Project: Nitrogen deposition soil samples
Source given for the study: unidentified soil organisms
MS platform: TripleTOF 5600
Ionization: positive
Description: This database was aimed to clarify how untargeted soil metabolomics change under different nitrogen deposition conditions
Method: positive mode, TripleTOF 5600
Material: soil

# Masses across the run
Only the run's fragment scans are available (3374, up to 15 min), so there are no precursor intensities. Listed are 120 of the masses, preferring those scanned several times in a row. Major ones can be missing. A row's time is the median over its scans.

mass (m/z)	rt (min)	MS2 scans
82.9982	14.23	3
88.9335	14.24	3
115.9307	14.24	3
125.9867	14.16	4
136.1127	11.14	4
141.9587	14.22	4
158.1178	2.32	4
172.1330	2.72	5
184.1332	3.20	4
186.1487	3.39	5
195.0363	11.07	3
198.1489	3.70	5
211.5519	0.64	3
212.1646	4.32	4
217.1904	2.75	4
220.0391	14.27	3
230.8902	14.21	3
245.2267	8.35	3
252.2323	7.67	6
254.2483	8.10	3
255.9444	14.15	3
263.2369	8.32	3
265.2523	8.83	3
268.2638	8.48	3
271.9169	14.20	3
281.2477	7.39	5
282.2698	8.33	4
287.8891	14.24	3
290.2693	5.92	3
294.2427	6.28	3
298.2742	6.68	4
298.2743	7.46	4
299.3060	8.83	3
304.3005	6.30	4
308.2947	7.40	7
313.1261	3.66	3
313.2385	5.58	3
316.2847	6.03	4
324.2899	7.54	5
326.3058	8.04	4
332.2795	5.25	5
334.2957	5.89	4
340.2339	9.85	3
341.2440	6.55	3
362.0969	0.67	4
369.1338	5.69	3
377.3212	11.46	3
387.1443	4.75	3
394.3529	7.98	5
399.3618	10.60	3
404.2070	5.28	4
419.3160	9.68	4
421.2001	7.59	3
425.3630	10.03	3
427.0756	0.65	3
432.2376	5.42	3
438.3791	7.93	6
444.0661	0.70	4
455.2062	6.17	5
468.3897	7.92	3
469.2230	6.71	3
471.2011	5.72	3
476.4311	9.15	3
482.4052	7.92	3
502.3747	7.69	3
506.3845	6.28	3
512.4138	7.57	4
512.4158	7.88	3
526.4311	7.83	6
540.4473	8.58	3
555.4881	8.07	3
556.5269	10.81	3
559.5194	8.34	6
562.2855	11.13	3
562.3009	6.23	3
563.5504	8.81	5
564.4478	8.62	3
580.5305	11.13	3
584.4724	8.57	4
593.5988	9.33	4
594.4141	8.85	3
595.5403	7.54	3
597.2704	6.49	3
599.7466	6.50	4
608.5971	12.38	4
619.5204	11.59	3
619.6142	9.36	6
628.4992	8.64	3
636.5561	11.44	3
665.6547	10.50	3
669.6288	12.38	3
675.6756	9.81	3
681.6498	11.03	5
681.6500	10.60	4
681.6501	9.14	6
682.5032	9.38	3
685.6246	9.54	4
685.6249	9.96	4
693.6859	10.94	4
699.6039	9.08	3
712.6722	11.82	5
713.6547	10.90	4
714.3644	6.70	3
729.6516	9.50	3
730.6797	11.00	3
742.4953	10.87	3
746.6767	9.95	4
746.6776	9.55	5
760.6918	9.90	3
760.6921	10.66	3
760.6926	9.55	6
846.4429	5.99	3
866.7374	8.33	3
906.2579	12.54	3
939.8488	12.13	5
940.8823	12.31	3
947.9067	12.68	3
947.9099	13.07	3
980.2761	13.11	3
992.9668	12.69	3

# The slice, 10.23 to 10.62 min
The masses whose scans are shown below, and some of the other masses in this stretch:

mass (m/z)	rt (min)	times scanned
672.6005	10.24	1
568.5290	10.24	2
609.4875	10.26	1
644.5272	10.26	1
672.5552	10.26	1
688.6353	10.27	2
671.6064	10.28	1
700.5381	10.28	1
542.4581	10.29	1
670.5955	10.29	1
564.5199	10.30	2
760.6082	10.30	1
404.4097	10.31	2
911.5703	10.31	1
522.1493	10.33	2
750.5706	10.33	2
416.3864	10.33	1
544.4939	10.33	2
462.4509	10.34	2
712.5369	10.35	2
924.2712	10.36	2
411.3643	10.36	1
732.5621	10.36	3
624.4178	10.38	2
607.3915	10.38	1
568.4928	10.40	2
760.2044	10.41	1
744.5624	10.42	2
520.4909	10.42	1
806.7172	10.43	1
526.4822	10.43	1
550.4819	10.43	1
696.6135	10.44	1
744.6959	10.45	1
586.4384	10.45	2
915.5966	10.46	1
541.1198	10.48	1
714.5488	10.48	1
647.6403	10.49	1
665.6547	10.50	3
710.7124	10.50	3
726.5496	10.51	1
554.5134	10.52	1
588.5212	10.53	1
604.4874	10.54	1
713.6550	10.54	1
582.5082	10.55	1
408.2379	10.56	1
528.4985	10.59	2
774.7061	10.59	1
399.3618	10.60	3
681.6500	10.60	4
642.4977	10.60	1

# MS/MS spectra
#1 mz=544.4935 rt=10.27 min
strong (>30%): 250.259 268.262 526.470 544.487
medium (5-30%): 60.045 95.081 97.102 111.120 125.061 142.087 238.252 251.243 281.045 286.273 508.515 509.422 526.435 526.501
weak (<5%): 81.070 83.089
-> Fragments with one fitting formula: 125.061 C7H9O2+, 97.102 C7H13+, 60.045 C2H6NO+.

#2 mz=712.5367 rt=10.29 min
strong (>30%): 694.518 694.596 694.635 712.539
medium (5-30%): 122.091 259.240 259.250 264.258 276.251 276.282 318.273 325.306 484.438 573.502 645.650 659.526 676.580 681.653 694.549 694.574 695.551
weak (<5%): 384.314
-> Tentative composition C40H74NO9+. This scan alone may not settle the call.

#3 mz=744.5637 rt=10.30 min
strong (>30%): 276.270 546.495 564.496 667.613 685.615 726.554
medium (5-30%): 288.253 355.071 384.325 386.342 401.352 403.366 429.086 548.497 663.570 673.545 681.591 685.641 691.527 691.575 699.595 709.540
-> Ion C41H78NO10+, likely [M+H]+ of C41H77NO10; structure open. (p = 0.87).
Assigned peaks:
  726.554 C41H76NO9+ (H2O lost)
  564.496 C35H66NO4+ (C6H12O6 lost)
  386.342 C26H44NO+
  384.325 C26H42NO+
  288.253 C16H34NO3+
  276.270 C19H34N+

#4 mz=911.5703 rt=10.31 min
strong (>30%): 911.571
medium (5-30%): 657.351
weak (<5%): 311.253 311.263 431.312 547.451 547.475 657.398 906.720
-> Tentative composition C47H85NaO13P+. Another ion of the same compound would help confirm this.

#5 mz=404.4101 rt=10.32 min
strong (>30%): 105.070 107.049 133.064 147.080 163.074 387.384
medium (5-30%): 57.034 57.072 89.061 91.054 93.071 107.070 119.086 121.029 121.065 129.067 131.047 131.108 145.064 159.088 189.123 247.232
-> Precursor loses NH3 to 387.384. Fragments with one fitting formula: 119.086 C9H11+, 107.070 C4H11O3+, 93.071 C7H9+, 89.061 C4H9O2+, 57.034 C3H5O+.

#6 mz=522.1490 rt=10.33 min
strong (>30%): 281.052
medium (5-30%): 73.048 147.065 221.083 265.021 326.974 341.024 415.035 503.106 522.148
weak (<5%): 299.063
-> Likely siloxane background ion. (p = 0.95)

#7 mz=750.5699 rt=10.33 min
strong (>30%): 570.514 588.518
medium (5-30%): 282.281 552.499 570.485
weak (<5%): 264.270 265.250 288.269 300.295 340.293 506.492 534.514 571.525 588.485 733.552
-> A weak lead: HexCer 34:0;O5, C40H79NO11, [M+H]+. (p = 0.79).
Assigned peaks:
  588.518 C34H70NO6+ (C6H10O5 lost)
  588.485 C33H66NO7+ (C7H14O4 lost)
  570.514 C34H68NO5+ (C6H12O6 lost)
  570.485 C37H64NO3+
  552.499 C34H66NO4+ (C6H14O7 lost)
  282.281 C18H36NO+
  264.270 C18H34N+

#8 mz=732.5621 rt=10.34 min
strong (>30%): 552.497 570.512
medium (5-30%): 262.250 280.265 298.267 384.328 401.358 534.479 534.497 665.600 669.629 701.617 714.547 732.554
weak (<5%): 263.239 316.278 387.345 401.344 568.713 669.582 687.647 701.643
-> Elutes with scan 7, and together they fit one molecule, C40H79NO11, as [M+H]+ there and [M+H-H2O]+ here. Going by this scan only: A weak lead: HexCer 34:1;O4, C40H77NO10, [M+H]+. (p = 0.51).
Assigned peaks:
  732.554 precursor
  714.547 C40H76NO9+ (H2O lost)
  570.512 C34H68NO5+ (C6H10O5 lost)
  552.497 C34H66NO4+ (C6H12O6 lost)
  401.344 C27H45O2+
  387.345 C23H47O4+
  384.328 C26H42NO+
  280.265 C18H34NO+

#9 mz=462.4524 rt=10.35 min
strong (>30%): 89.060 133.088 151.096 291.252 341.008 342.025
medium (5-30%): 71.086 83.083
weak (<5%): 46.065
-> Tentative composition C27H60NO4+. (p = 0.57).
Assigned peaks:
  291.252 C16H35O4+ (C11H25N lost)
  151.096 C6H15O4+
  71.086 C5H11+
Structure candidates for C27H56O4 [M+NH4]+, most likely first:
  2-[2-(2-henicosoxyethoxy)ethoxy]ethanol, CCCCCCCCCCCCCCCCCCCCCOCCOCCOCCO, p=20%
  1-[2-[2-(2-pentoxyethoxy)ethoxy]ethoxy]hexadecane, CCCCCCCCCCCCCCCCOCCOCCOCCOCCCCC, p=5%
  something else, p=75%

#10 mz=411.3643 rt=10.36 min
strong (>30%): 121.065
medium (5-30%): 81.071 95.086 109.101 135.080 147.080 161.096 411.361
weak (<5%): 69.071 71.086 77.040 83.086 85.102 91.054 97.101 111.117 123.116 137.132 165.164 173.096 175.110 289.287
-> The ion is C29H47O+. (p = 1.00).
Assigned peaks:
  411.361 precursor
  175.110 C12H15O+
  161.096 C11H13O+
  147.080 C10H11O+
  135.080 C9H11O+
  123.116 C9H15+
  121.065 C8H9O+
  109.101 C8H13+
  95.086 C7H11+
  81.071 C6H9+
Structure candidates for C29H46O [M+H]+, most likely first:
  stigmast-1,4-dien-3-one, CCC(CCC(C)C1CCC2C3CCC4=CC(=O)C=CC4(C)C3CCC12C)C(C)C, p=40%
  5DFB5B8A-B23B-476A-A16D-E3081D5A7195, CCC(CCC(C)C1CCC2C3CCC4=CC=CC(=O)C4(C)C3CCC12C)C(C)C, p=4%
  something else, p=56%

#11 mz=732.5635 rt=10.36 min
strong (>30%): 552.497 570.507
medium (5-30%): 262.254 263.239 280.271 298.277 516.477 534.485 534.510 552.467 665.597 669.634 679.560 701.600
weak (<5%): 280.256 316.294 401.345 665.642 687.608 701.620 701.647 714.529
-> Appears at about the same time as scan 7, and together they fit one molecule, C40H79NO11, as [M+H]+ there and [M+H-H2O]+ here. That would make the ion C40H78NO10+.
Assigned peaks:
  570.507 C34H68NO5+ (C6H10O5 lost)
  552.497 C34H66NO4+ (C6H12O6 lost)
  552.467 C33H62NO5+ (C7H16O5 lost)
  534.485 C34H64NO3+ (C6H14O7 lost)
  263.239 C18H31O+
  262.254 C18H32N+

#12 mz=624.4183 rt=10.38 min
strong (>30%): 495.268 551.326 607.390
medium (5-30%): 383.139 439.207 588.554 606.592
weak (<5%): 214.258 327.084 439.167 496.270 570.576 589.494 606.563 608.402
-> Tentative composition C38H59NO4P+. (p = 0.64).
Assigned peaks:
  607.390 C38H56O4P+ (NH3 lost)
  551.326 C34H48O4P+ (C4H11N lost)
  495.268 C30H40O4P+ (C8H19N lost)
  439.207 C26H32O4P+ (C12H27N lost)
  383.139 C22H24O4P+
Structure candidates for C38H55O4P [M+NH4]+, most likely first:
  CC(C)(C)c1ccc(OP(=O)(Oc2ccc(C(C)(C)C)cc2C(C)(C)C)Oc2ccc(C(C)(C)C)cc2C(C)(C)C)cc1 (in silico), p=15%
  something else, p=85%

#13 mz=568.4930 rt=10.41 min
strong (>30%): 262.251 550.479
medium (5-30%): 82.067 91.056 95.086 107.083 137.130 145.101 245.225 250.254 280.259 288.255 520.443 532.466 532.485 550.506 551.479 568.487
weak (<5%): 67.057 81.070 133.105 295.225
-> A weak lead: Cer 34:2;O4, C34H65NO5, [M+H]+. (p = 0.93).
Assigned peaks:
  568.487 precursor
  550.479 C34H64NO4+ (H2O lost)
  288.255 C16H34NO3+
  262.251 C18H32N+
  250.254 C17H32N+
  245.225 C18H29+
  145.101 C11H13+
  95.086 C7H11+
  91.056 C7H7+
  81.070 C6H9+

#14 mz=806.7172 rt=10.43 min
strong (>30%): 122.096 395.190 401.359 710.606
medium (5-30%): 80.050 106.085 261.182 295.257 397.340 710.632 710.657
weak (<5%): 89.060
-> Fragments with one fitting formula: 106.085 C4H12NO2+, 80.050 C5H6N+.

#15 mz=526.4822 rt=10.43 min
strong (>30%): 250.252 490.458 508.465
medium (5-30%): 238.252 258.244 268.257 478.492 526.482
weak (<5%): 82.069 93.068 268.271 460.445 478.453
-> The ion is C32H64NO4+. (p = 1.00).
Assigned peaks:
  526.482 precursor
  490.458 C32H60NO2+ (2 H2O lost)
  258.244 C15H32NO2+
  250.252 C17H32N+
  238.252 C16H32N+

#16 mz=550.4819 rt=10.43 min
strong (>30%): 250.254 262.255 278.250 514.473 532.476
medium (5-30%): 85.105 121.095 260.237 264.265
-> Elutes with scan 13, and the two masses fit one molecule, C34H65NO5, as [M+H]+ there and [M+H-H2O]+ here. The ion is then C34H64NO4+.
Assigned peaks:
  532.476 C34H62NO3+ (H2O lost)
  278.250 C18H32NO+
  262.255 C18H32N+
  260.237 C18H30N+
  250.254 C17H32N+

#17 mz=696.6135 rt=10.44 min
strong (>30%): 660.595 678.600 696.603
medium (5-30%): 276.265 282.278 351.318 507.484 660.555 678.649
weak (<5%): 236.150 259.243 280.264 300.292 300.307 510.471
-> Ion C42H82NO6+, likely [M+H]+ of C42H81NO6; structure open. (p = 0.73).
Assigned peaks:
  678.600 C42H80NO5+ (H2O lost)
  660.595 C42H78NO4+ (2 H2O lost)
  282.278 C18H36NO+
  259.243 C19H31+

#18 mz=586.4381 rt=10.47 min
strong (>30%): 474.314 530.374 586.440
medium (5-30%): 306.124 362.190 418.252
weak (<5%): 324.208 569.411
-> Ion C36H61NO3P+, likely [M+H]+ of C36H60NO3P; structure open. (p = 0.82). Likely class: Benzene and substituted derivatives.
Assigned peaks:
  586.440 precursor
  530.374 C32H53NO3P+ (C4H8 lost)
  474.314 C28H45NO3P+ (C8H16 lost)
  418.252 C24H37NO3P+ (C12H24 lost)
  362.190 C20H29NO3P+
  306.124 C16H21NO3P+
Structure candidates for C36H60NO3P [M+H]+, most likely first:
  CCCCN(CCCC)P(=O)(Oc1ccc(C(C)(C)C)cc1C(C)(C)C)Oc1ccc(C(C)(C)C)cc1C(C)(C)C (in silico), p=11%
  CC(C)(C)c1cc(C(C)(C)C)c(OP(N)(=O)Oc2c(C(C)(C)C)cc(C(C)(C)C)cc2C(C)(C)C)c(C(C)(C)C)c1 (in silico), p=3%
  something else, p=86%

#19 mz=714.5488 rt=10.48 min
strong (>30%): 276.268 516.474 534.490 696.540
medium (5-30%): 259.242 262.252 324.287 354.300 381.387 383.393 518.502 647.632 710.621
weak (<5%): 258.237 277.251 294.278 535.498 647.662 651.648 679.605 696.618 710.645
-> Ion C40H76NO9+, likely [M+H]+ of C40H75NO9; structure open. (p = 0.96). Likely class: Sphingolipids.
Assigned peaks:
  696.540 C40H74NO8+ (H2O lost)
  534.490 C34H64NO3+ (C6H12O6 lost)
  354.300 C21H40NO3+
  294.278 C19H36NO+
  276.268 C19H34N+
  262.252 C18H32N+
  259.242 C19H31+

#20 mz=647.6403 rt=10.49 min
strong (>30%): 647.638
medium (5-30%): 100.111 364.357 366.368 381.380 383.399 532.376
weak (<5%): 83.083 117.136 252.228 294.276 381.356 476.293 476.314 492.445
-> Tentative composition C42H83N2O2+. Another ion of the same compound would help confirm this. (p = 0.60).
Assigned peaks:
  647.638 precursor
  383.399 C24H51N2O+
  364.357 C24H46NO+
  100.111 C6H14N+

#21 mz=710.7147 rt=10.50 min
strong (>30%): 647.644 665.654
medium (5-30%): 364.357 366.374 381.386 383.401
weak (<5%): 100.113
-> Precursor loses C2H7N to 665.654. Formula candidates: C49H92NO+ 0.51. If C49H92NO+: fragments: 665.654 C47H85O+, 647.644 C47H83+, 366.374 C24H48NO+, 364.357 C24H46NO+.

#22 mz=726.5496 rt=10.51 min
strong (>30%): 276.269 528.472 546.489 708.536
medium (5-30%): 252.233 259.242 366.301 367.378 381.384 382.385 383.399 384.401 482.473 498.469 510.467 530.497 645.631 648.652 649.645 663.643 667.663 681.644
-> Probably HexCer 35:3;O3, C41H75NO9, as [M+H]+. (p = 0.83).
Assigned peaks:
  708.536 C41H74NO8+ (H2O lost)
  546.489 C35H64NO3+ (C6H12O6 lost)
  530.497 C35H64NO2+ (C6H12O7 lost)
  498.469 C34H60NO+
  482.473 C34H60N+
  366.301 C22H40NO3+
  276.269 C19H34N+
  259.242 C19H31+
  252.233 C16H30NO+

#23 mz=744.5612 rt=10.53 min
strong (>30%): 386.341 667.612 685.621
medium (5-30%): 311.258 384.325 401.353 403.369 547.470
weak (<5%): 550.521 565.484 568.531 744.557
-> Tentative composition C41H78NO10+. Another ion of the same compound would help confirm this.

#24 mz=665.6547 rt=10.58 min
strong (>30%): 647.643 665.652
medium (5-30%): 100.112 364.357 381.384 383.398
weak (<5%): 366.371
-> Ion C42H85N2O3+, likely [M+H]+ of C42H84N2O3; structure open. (p = 1.00). Likely class: Fatty Acyls.
Assigned peaks:
  665.652 precursor
  647.643 C42H83N2O2+ (H2O lost)
  383.398 C24H51N2O+
  381.384 C24H49N2O+
  366.371 C24H48NO+
  364.357 C24H46NO+
  100.112 C6H14N+
Structure candidates for C42H84N2O3 [M+H]+, most likely first:
  CCCCCCCCCCCCCCCCCC(=O)NCCCCCCNC(=O)CCCCCCCCCCC(O)CCCCCC (in silico), p=16%
  CCCCCCCCCCCCCCCCCC(=O)NCCCCCCNC(=O)CC(O)CCCCCCCCCCCCCCC (in silico), p=4%
  something else, p=80%

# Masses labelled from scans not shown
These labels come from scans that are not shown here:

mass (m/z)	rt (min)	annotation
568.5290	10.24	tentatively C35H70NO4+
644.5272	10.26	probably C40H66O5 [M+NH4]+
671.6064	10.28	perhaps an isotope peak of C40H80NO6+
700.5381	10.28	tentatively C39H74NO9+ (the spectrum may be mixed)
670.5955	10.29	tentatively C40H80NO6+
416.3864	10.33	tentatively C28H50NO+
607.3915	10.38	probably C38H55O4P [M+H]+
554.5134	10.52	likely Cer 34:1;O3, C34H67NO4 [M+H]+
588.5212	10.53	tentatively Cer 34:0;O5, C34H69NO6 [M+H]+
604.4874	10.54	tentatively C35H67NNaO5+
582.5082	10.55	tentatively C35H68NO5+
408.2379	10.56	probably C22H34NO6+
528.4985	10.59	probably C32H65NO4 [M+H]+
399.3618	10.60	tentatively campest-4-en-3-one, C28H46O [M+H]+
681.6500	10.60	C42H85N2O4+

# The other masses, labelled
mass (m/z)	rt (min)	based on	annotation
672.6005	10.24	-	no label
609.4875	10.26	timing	probably [M+H-H2O]+ of the molecule that gives 644.5272 (C40H66O5)
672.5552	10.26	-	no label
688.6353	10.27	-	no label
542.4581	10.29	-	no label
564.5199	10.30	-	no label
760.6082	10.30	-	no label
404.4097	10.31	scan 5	no label
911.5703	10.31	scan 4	tentatively C47H85NaO13P+
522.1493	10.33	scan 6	probably a siloxane background ion
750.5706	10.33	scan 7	tentatively HexCer 34:0;O5, C40H79NO11 [M+H]+
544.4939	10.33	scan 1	no label
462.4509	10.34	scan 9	tentatively C27H60NO4+
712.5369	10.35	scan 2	tentatively C40H74NO9+
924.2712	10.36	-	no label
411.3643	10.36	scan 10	C29H47O+
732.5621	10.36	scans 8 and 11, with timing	tentatively HexCer 34:1;O4, C40H77NO10 [M+H]+, though it may just be [M+H-H2O]+ of the molecule that gives 750.5706 (tentatively HexCer 34:0;O5)
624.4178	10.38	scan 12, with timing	probably [M+NH4]+ of the molecule that gives 607.3915 (C38H55O4P)
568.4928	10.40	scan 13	tentatively Cer 34:2;O4, C34H65NO5 [M+H]+
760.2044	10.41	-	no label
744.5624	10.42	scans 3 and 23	probably C41H77NO10 [M+H]+
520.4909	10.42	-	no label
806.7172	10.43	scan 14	no label
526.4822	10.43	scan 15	C32H64NO4+
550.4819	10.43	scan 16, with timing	probably [M+H-H2O]+ of the molecule that gives 568.4928 (tentatively Cer 34:2;O4)
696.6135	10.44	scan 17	probably C42H81NO6 [M+H]+
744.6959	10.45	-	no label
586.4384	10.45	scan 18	probably C36H60NO3P [M+H]+
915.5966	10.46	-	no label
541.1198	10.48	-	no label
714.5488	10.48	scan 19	probably C40H75NO9 [M+H]+
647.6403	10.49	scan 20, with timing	probably [M+H-H2O]+ of the molecule that gives 665.6547 (C42H84N2O3)
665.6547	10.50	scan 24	probably C42H84N2O3 [M+H]+
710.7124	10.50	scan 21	no label
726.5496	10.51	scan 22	likely HexCer 35:3;O3, C41H75NO9 [M+H]+
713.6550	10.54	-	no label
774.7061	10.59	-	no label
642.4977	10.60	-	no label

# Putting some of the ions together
- At 10.26 min, 2 masses probably come from one molecule, C40H66O5: 644.5272 [M+NH4]+ and 609.4875 [M+H-H2O]+.
- At 10.38 min, 2 masses probably come from one molecule, C38H55O4P: 607.3915 [M+H]+ and 624.4178 [M+NH4]+.
- At 10.40 min, 2 masses probably come from one molecule, tentatively Cer 34:2;O4 (C34H65NO5): 568.4928 [M+H]+ and 550.4819 [M+H-H2O]+.
- At 10.50 min, 2 masses probably come from one molecule, C42H84N2O3: 665.6547 [M+H]+ and 647.6403 [M+H-H2O]+.